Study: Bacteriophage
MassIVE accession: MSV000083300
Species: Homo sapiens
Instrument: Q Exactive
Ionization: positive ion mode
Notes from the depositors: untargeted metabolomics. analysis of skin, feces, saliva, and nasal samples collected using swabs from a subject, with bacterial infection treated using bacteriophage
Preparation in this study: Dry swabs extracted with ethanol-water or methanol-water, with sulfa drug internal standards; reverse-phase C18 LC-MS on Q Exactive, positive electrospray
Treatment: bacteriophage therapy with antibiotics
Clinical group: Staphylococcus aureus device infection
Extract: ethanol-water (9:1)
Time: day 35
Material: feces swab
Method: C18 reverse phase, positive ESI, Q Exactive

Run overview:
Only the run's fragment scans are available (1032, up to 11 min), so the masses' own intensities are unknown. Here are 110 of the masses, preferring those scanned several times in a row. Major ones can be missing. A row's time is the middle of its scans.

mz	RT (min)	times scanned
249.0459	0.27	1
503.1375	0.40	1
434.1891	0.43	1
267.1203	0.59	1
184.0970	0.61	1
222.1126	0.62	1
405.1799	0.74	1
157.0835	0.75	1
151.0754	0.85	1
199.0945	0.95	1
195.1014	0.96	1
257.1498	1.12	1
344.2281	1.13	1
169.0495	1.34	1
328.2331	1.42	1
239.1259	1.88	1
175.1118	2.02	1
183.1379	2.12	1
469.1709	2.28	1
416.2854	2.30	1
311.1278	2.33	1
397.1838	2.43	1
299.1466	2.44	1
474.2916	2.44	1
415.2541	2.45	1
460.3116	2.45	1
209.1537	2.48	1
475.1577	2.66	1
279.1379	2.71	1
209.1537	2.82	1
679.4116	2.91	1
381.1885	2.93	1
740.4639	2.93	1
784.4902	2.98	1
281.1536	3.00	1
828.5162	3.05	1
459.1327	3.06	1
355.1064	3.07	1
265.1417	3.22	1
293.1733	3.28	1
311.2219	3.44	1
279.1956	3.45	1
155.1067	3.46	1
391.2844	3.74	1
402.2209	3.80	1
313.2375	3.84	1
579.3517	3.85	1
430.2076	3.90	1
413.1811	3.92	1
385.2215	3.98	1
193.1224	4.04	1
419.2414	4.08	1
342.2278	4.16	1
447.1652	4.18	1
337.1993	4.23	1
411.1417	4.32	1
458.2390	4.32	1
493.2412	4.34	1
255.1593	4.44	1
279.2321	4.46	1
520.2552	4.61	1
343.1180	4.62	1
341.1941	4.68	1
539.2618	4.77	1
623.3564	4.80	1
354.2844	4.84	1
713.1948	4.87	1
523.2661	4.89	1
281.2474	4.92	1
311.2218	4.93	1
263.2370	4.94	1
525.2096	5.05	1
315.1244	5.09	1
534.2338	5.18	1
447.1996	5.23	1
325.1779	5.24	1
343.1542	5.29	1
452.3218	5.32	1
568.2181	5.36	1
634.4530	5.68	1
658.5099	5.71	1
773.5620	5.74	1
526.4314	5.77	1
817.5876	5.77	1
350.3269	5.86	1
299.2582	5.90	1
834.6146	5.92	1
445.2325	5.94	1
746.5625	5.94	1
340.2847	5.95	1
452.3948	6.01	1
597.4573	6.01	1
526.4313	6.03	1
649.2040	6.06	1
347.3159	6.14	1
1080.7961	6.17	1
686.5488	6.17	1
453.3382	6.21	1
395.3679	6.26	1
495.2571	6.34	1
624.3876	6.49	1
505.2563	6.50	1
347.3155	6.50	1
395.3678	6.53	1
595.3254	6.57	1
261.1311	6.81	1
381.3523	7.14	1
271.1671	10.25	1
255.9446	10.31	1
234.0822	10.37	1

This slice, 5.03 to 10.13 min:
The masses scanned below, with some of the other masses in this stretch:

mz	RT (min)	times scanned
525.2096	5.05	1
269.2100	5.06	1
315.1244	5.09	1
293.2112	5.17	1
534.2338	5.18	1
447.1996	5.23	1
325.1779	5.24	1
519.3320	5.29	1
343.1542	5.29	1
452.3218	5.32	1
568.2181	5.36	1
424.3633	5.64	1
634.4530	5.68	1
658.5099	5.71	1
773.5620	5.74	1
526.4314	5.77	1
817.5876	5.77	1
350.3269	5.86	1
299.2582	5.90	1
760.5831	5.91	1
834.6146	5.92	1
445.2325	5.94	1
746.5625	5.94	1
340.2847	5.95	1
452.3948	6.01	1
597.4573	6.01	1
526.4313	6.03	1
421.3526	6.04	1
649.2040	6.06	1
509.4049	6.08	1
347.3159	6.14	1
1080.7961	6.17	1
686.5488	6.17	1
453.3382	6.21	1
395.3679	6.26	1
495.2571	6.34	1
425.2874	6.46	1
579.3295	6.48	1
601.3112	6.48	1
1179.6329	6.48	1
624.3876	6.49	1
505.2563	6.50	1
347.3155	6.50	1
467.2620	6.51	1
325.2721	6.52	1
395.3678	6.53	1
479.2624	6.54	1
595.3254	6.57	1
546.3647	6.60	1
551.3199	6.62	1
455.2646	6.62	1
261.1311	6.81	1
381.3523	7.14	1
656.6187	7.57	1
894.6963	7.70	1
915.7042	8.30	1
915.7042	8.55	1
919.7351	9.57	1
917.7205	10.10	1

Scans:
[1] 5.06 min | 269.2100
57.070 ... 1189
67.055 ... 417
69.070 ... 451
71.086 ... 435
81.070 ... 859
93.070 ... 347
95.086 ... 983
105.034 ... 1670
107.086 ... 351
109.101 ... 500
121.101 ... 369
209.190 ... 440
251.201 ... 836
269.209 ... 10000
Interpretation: Precursor loses C2H4O2 to 209.190. Small ions: 121.101 C9H13+, 109.101 C8H13+, 107.086 C8H11+, 95.086 C7H11+, 93.070 C7H9+, 81.070 C6H9+, 71.086 C5H11+, 69.070 C5H9+, 67.055 C5H7+, 57.070 C4H9+.

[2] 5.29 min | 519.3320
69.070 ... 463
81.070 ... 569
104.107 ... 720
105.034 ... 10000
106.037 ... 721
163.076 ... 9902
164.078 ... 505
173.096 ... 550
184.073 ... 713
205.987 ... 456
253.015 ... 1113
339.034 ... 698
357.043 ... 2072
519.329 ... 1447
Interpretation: Tentative composition C30H47O7+. This ion alone may not settle the call. Estimated probability 0.75.
Assigned peaks:
  69.070 = C5H9+
  81.070 = C6H9+
  105.034 = C7H5O+
  163.076 = C10H11O2+
  173.096 = C12H13O+
  519.329 = C30H47O7+ (precursor)

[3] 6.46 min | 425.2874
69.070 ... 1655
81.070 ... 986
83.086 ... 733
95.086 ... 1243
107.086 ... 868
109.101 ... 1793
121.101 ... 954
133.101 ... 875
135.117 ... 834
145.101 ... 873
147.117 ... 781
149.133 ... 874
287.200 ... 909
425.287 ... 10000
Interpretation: Tentative composition C22H42NaO6+. This ion alone may not settle the call. Estimated probability 0.83.
Assigned peaks:
  69.070 = C5H9+
  81.070 = C6H9+
  83.086 = C6H11+
  95.086 = C7H11+
  107.086 = C8H11+
  109.101 = C8H13+
  121.101 = C9H13+
  133.101 = C10H13+
  135.117 = C10H15+
  145.101 = C11H13+
  147.117 = C11H15+
  149.133 = C11H17+
  287.200 = C19H27O2+
  425.287 = C22H42NaO6+ (precursor)

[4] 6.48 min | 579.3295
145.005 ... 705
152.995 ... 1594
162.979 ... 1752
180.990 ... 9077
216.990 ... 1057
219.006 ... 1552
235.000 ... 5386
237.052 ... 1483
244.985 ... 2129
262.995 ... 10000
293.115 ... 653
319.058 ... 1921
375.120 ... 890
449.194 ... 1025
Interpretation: Tentative composition C28H52O10P+. Estimated probability 0.67.
Assigned peaks:
  145.005 = C5H6O3P+
  152.995 = C3H6O5P+
  162.979 = C4H4O5P+
  180.990 = C4H6O6P+
  216.990 = C7H6O6P+
  219.006 = C7H8O6P+
  235.000 = C7H8O7P+
  237.052 = C8H14O6P+
  244.985 = C8H6O7P+
  262.995 = C8H8O8P+
  293.115 = C12H22O6P+
  449.194 = C20H34O9P+

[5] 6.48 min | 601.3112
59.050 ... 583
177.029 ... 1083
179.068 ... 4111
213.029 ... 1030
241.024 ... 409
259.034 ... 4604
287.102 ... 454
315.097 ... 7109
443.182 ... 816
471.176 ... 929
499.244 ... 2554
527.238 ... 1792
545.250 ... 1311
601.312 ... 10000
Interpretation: Likely formula C28H51O10P ([M+Na]+, ion C28H51NaO10P+). Estimated probability 0.82.
Assigned peaks:
  59.050 = C3H7O+
  177.029 = C4H11NaO4P+
  179.068 = C8H12NaO3+
  213.029 = C7H11NaO4P+
  241.024 = C8H11NaO5P+
  259.034 = C8H13NaO6P+
  287.102 = C11H21NaO5P+
  315.097 = C12H21NaO6P+
  443.182 = C19H33NaO8P+
  471.176 = C20H33NaO9P+
  499.244 = C23H41NaO8P+
  527.238 = C24H41NaO9P+ (loss of C4H10O)
  545.250 = C24H43NaO10P+ (loss of C4H8)
  601.312 = C28H51NaO10P+ (precursor)

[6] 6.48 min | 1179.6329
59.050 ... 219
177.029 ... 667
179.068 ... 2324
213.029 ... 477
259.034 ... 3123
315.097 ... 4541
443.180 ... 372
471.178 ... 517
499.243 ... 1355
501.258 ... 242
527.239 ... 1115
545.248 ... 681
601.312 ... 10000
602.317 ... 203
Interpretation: Comes out with scan 5, and the two masses fit one molecule, C28H51O10P, as [M+Na]+ there and [2M+Na]+ here. So this ion is probably C56H102NaO20P2+.
Assigned peaks:
  177.029 = C4H11NaO4P+
  179.068 = C8H12NaO3+
  213.029 = C7H11NaO4P+
  259.034 = C8H13NaO6P+
  315.097 = C12H21NaO6P+

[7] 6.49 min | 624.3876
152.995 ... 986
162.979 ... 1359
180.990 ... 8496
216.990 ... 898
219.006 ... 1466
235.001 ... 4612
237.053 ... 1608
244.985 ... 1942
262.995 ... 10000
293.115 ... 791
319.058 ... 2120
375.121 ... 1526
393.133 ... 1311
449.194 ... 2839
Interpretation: Tentative composition C30H59NO10P+. Estimated probability 0.67.
Assigned peaks:
  152.995 = C3H6O5P+
  162.979 = C4H4O5P+
  180.990 = C4H6O6P+
  216.990 = C7H6O6P+
  219.006 = C7H8O6P+
  235.001 = C7H8O7P+
  237.053 = C8H14O6P+
  244.985 = C8H6O7P+
  262.995 = C8H8O8P+
  293.115 = C12H22O6P+
  319.058 = C12H16O8P+

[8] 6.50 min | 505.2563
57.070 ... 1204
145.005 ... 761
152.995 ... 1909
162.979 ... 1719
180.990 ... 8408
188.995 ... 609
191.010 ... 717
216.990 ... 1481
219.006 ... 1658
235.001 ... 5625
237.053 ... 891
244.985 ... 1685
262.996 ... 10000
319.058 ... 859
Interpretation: Formula candidates: C24H42O9P+, score 0.73. Top candidate: [M+H]+ of C24H41O9P. Assuming C24H42O9P+: assigned product ions: 319.058 C12H16O8P+, 262.996 C8H8O8P+, 244.985 C8H6O7P+, 237.053 C8H14O6P+, 235.001 C7H8O7P+, 219.006 C7H8O6P+, 216.990 C7H6O6P+, 188.995 C6H6O5P+, 180.990 C4H6O6P+, 162.979 C4H4O5P+, 152.995 C3H6O5P+, 145.005 C5H6O3P+, 57.070 C4H9+.

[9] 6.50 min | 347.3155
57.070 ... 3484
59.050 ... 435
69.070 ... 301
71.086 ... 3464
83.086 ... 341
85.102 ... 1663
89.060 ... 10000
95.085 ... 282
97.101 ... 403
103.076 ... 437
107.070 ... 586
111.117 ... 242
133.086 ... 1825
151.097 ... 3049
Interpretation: Likely 2-[2-(2-tetradecoxyethoxy)ethoxy]ethanol, CCCCCCCCCCCCCCOCCOCCOCCO or a close isomer (C20H42O4, [M+H]+). Estimated probability 0.71. Class: Organooxygen compounds.
Assigned peaks:
  57.070 = C4H9+
  59.050 = C3H7O+
  71.086 = C5H11+
  85.102 = C6H13+
  97.101 = C7H13+
  103.076 = C5H11O2+
  107.070 = C4H11O3+
  151.097 = C6H15O4+

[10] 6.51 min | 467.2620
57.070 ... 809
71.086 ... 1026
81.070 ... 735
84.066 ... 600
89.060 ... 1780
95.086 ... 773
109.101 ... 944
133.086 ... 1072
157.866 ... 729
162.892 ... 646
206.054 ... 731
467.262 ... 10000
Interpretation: Tentative composition C23H40NaO8+. This spectrum alone may not be enough to confirm it. Estimated probability 0.51.
Assigned peaks:
  57.070 = C4H9+
  71.086 = C5H11+
  81.070 = C6H9+
  89.060 = C4H9O2+
  95.086 = C7H11+
  109.101 = C8H13+
  133.086 = C6H13O3+
  467.262 = C23H40NaO8+ (precursor)

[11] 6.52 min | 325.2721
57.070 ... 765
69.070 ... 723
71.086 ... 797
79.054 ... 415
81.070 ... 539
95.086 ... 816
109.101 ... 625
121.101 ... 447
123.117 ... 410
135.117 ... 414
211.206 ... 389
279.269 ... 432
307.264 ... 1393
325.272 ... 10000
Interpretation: Likely formula C18H38O3 ([M+Na]+, ion C18H38NaO3+). This ion alone may not settle the call. Estimated probability 0.72.
Assigned peaks:
  57.070 = C4H9+
  69.070 = C5H9+
  71.086 = C5H11+
  79.054 = C6H7+
  81.070 = C6H9+
  95.086 = C7H11+
  109.101 = C8H13+
  121.101 = C9H13+
  123.117 = C9H15+
  135.117 = C10H15+
  211.206 = C14H27O+
  325.272 = C18H38NaO3+ (precursor)

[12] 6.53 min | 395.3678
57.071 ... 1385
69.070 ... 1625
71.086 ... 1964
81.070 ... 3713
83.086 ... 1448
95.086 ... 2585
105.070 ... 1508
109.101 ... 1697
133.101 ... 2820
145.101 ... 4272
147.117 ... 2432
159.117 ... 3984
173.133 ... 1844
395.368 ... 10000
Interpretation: Likely formula C29H50O2 ([M+H-2H2O]+, ion C29H47+). Estimated probability 0.86. Class: Steroids and steroid derivatives.
Assigned peaks:
  57.071 = C4H9+
  69.070 = C5H9+
  71.086 = C5H11+
  81.070 = C6H9+
  83.086 = C6H11+
  95.086 = C7H11+
  105.070 = C8H9+
  109.101 = C8H13+
  133.101 = C10H13+
  145.101 = C11H13+
  147.117 = C11H15+
  159.117 = C12H15+
  173.133 = C13H17+
  395.368 = C29H47+ (precursor)

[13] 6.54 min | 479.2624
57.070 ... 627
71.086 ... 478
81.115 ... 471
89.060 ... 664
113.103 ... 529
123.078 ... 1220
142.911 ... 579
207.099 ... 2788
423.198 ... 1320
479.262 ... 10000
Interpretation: Likely formula C24H40O8 ([M+Na]+, ion C24H40NaO8+). This ion alone may not settle the call. Estimated probability 0.72.
Assigned peaks:
  57.070 = C4H9+
  71.086 = C5H11+
  89.060 = C4H9O2+
  123.078 = C6H12NaO+
  207.099 = C10H16NaO3+
  423.198 = C20H32NaO8+ (loss of C4H8)
  479.262 = C24H40NaO8+ (precursor)

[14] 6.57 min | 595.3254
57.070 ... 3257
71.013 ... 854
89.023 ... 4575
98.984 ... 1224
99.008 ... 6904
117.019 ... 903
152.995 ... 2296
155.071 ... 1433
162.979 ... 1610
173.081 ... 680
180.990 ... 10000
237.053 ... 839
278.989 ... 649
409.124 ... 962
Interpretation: Tentative composition C28H52O11P+. Estimated probability 0.65.
Assigned peaks:
  57.070 = C4H9+
  71.013 = C3H3O2+
  89.023 = C3H5O3+
  98.984 = H4O4P+
  99.008 = C4H3O3+
  117.019 = C4H5O4+
  152.995 = C3H6O5P+
  155.071 = C8H11O3+
  162.979 = C4H4O5P+
  173.081 = C8H13O4+
  180.990 = C4H6O6P+
  237.053 = C8H14O6P+
  278.989 = C8H8O9P+

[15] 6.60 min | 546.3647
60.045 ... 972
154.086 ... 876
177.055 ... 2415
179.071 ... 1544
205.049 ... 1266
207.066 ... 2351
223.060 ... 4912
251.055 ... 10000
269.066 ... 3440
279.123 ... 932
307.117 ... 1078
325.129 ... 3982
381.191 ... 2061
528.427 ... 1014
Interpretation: Likely formula C28H48O9 ([M+NH4]+, ion C28H52NO9+). Estimated probability 0.85.
Assigned peaks:
  154.086 = C8H12NO2+
  177.055 = C10H9O3+
  179.071 = C10H11O3+
  205.049 = C11H9O4+
  207.066 = C11H11O4+
  223.060 = C11H11O5+
  251.055 = C12H11O6+
  269.066 = C12H13O7+
  279.123 = C15H19O5+

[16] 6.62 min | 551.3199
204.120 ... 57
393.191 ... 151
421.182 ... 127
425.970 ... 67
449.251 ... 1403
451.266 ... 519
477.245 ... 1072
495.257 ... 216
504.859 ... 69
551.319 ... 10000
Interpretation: Appears at about the same time as scan 15, and the two masses fit one molecule, C28H48O9, as [M+NH4]+ there and [M+Na]+ here. The ion is then C28H48NaO9+.
Assigned peaks:
  449.251 = C23H38NaO7+
  451.266 = C23H40NaO7+
  477.245 = C24H38NaO8+ (loss of C4H10O)
  495.257 = C24H40NaO9+ (loss of C4H8)
  551.319 = C28H48NaO9+ (precursor)

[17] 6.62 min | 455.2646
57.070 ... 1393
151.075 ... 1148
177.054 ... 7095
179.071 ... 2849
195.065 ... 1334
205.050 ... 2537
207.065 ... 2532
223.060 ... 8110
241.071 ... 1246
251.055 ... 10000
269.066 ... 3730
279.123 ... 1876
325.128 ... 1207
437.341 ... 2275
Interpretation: Tentative composition C24H39O8+. Estimated probability 0.50.
Assigned peaks:
  57.070 = C4H9+
  151.075 = C9H11O2+
  177.054 = C10H9O3+
  179.071 = C10H11O3+
  195.065 = C10H11O4+
  205.050 = C11H9O4+
  207.065 = C11H11O4+
  223.060 = C11H11O5+
  241.071 = C11H13O6+
  269.066 = C12H13O7+
  279.123 = C15H19O5+
  325.128 = C16H21O7+

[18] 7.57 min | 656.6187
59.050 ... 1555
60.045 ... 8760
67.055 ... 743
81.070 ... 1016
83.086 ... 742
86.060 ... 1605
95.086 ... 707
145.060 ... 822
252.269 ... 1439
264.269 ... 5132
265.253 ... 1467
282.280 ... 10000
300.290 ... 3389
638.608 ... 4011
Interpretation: Likely formula C40H81NO5 ([M+H]+, ion C40H82NO5+). Estimated probability 0.97. Class: Sphingolipids.
Assigned peaks:
  59.050 = C3H7O+
  60.045 = C2H6NO+
  67.055 = C5H7+
  81.070 = C6H9+
  83.086 = C6H11+
  86.060 = C4H8NO+
  95.086 = C7H11+
  252.269 = C17H34N+
  264.269 = C18H34N+
  265.253 = C18H33O+
  282.280 = C18H36NO+
  300.290 = C18H38NO2+
  638.608 = C40H80NO4+ (loss of H2O)

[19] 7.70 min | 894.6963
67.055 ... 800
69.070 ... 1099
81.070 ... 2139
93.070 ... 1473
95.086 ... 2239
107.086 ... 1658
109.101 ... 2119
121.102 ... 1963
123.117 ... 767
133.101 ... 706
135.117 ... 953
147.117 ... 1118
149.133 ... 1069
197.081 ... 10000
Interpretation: Small ions: 149.133 C11H17+, 147.117 C11H15+, 135.117 C10H15+, 133.101 C10H13+, 123.117 C9H15+, 121.102 C9H13+, 109.101 C8H13+, 107.086 C8H11+, 95.086 C7H11+, 93.070 C7H9+, 81.070 C6H9+, 69.070 C5H9+, 67.055 C5H7+.

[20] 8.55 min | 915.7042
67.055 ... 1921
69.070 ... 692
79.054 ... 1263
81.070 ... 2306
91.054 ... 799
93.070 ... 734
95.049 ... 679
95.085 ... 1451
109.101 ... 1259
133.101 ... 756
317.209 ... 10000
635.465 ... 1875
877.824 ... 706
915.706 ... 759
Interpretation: Tentative composition C57H96NaO7+.
Assigned peaks:
  67.055 = C5H7+
  69.070 = C5H9+
  79.054 = C6H7+
  81.070 = C6H9+
  91.054 = C7H7+
  93.070 = C7H9+
  95.049 = C6H7O+
  95.085 = C7H11+
  109.101 = C8H13+
  133.101 = C10H13+
  317.209 = C18H30NaO3+
  635.465 = C39H64NaO5+
  915.706 = C57H96NaO7+ (precursor)

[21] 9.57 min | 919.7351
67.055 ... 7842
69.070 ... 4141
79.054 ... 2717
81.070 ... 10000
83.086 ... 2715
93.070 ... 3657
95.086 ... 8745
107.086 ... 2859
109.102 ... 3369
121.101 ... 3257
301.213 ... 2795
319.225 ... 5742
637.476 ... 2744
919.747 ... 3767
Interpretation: Likely formula C57H100O7 ([M+Na]+, ion C57H100NaO7+). Estimated probability 0.74.
Assigned peaks:
  67.055 = C5H7+
  69.070 = C5H9+
  79.054 = C6H7+
  81.070 = C6H9+
  83.086 = C6H11+
  93.070 = C7H9+
  95.086 = C7H11+
  107.086 = C8H11+
  109.102 = C8H13+
  121.101 = C9H13+
  319.225 = C18H32NaO3+
  919.747 = C57H100NaO7+ (precursor)

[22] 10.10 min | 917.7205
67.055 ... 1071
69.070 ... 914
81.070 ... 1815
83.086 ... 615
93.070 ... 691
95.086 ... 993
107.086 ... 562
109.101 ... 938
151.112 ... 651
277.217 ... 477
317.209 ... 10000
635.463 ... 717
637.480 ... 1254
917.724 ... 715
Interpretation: Tentative composition C57H98NaO7+.
Assigned peaks:
  67.055 = C5H7+
  69.070 = C5H9+
  81.070 = C6H9+
  83.086 = C6H11+
  93.070 = C7H9+
  95.086 = C7H11+
  107.086 = C8H11+
  109.101 = C8H13+
  151.112 = C10H15O+
  277.217 = C18H29O2+
  317.209 = C18H30NaO3+
  635.463 = C39H64NaO5+
  637.480 = C39H66NaO5+
  917.724 = C57H98NaO7+ (precursor)

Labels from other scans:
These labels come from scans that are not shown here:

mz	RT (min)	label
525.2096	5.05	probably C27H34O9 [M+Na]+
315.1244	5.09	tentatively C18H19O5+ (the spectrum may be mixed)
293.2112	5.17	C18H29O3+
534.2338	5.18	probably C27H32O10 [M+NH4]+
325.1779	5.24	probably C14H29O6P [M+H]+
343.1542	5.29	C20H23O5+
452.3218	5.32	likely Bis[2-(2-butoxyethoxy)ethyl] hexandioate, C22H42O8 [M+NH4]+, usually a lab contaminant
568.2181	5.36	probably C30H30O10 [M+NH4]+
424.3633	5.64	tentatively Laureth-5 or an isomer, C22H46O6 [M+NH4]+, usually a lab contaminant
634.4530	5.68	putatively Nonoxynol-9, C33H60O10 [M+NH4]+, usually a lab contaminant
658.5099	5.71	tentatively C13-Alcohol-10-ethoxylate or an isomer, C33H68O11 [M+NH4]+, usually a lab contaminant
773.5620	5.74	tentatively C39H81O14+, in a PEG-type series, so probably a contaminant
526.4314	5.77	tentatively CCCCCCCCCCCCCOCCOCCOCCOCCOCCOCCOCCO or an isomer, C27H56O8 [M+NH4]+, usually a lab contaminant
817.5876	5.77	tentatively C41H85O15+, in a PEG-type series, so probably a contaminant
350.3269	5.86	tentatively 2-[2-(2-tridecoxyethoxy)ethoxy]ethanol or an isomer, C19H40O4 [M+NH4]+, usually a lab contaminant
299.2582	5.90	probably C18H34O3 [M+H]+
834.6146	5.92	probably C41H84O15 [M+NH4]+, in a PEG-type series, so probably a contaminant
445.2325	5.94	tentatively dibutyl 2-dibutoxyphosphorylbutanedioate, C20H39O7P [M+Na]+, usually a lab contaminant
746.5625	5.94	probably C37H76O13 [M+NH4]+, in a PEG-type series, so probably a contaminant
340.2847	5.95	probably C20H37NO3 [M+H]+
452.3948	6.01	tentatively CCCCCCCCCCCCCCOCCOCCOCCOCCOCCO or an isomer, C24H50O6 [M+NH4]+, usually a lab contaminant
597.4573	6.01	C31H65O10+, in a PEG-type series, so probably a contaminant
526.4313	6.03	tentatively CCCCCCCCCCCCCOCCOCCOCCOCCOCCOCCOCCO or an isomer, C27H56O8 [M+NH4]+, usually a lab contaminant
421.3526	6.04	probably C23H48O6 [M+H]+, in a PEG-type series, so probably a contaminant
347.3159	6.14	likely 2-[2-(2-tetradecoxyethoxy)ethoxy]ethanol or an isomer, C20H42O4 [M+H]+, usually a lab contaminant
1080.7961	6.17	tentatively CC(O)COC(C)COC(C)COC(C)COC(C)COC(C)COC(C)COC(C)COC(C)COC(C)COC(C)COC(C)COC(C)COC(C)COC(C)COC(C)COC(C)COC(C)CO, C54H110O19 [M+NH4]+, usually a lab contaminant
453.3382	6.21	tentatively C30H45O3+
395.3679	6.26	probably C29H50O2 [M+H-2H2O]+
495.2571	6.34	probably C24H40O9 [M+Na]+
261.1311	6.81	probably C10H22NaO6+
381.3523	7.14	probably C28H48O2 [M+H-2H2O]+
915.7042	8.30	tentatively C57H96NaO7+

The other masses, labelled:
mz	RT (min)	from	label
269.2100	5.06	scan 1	unknown
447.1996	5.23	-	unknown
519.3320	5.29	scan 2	tentatively C30H47O7+
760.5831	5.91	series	likely a PEG-type polymer or detergent, one of a series 44.026 Da apart in neutral mass
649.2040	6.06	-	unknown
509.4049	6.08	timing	probably [M+H]+ of the molecule that gives 526.4313 (tentatively CCCCCCCCCCCCCOCCOCCOCCOCCOCCOCCOCCO or an isomer), usually a lab contaminant
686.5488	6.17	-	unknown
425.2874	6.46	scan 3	tentatively C22H42NaO6+
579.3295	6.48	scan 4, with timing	probably [M+H]+ of the molecule that gives 601.3112 (C28H51O10P)
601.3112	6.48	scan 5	probably C28H51O10P [M+Na]+
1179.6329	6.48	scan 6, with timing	probably [2M+Na]+ of the molecule that gives 601.3112 (C28H51O10P)
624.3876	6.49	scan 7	tentatively C30H59NO10P+
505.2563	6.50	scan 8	unknown
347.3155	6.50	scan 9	likely 2-[2-(2-tetradecoxyethoxy)ethoxy]ethanol or an isomer, C20H42O4 [M+H]+, usually a lab contaminant
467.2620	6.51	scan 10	tentatively C23H40NaO8+
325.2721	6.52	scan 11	probably C18H38O3 [M+Na]+
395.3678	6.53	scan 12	probably C29H50O2 [M+H-2H2O]+
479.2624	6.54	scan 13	probably C24H40O8 [M+Na]+
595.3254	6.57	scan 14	tentatively C28H52O11P+
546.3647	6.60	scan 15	probably C28H48O9 [M+NH4]+
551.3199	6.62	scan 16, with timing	probably [M+Na]+ of the molecule that gives 546.3647 (C28H48O9)
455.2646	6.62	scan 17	tentatively C24H39O8+
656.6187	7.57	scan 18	probably C40H81NO5 [M+H]+
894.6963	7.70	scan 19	unknown
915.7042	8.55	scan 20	tentatively C57H96NaO7+
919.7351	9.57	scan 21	probably C57H100O7 [M+Na]+
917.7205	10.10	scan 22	tentatively C57H98NaO7+

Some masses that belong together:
- At 6.03 min, 2 masses probably come from one molecule, tentatively CCCCCCCCCCCCCOCCOCCOCCOCCOCCOCCOCCO or an isomer (C27H56O8), usually a lab contaminant: 526.4313 [M+NH4]+ and 509.4049 [M+H]+.
- At 6.48 min, 3 masses probably come from one molecule, C28H51O10P: 601.3112 [M+Na]+, 579.3295 [M+H]+ and 1179.6329 [2M+Na]+.
- At 6.60 min, 2 masses probably come from one molecule, C28H48O9: 546.3647 [M+NH4]+ and 551.3199 [M+Na]+.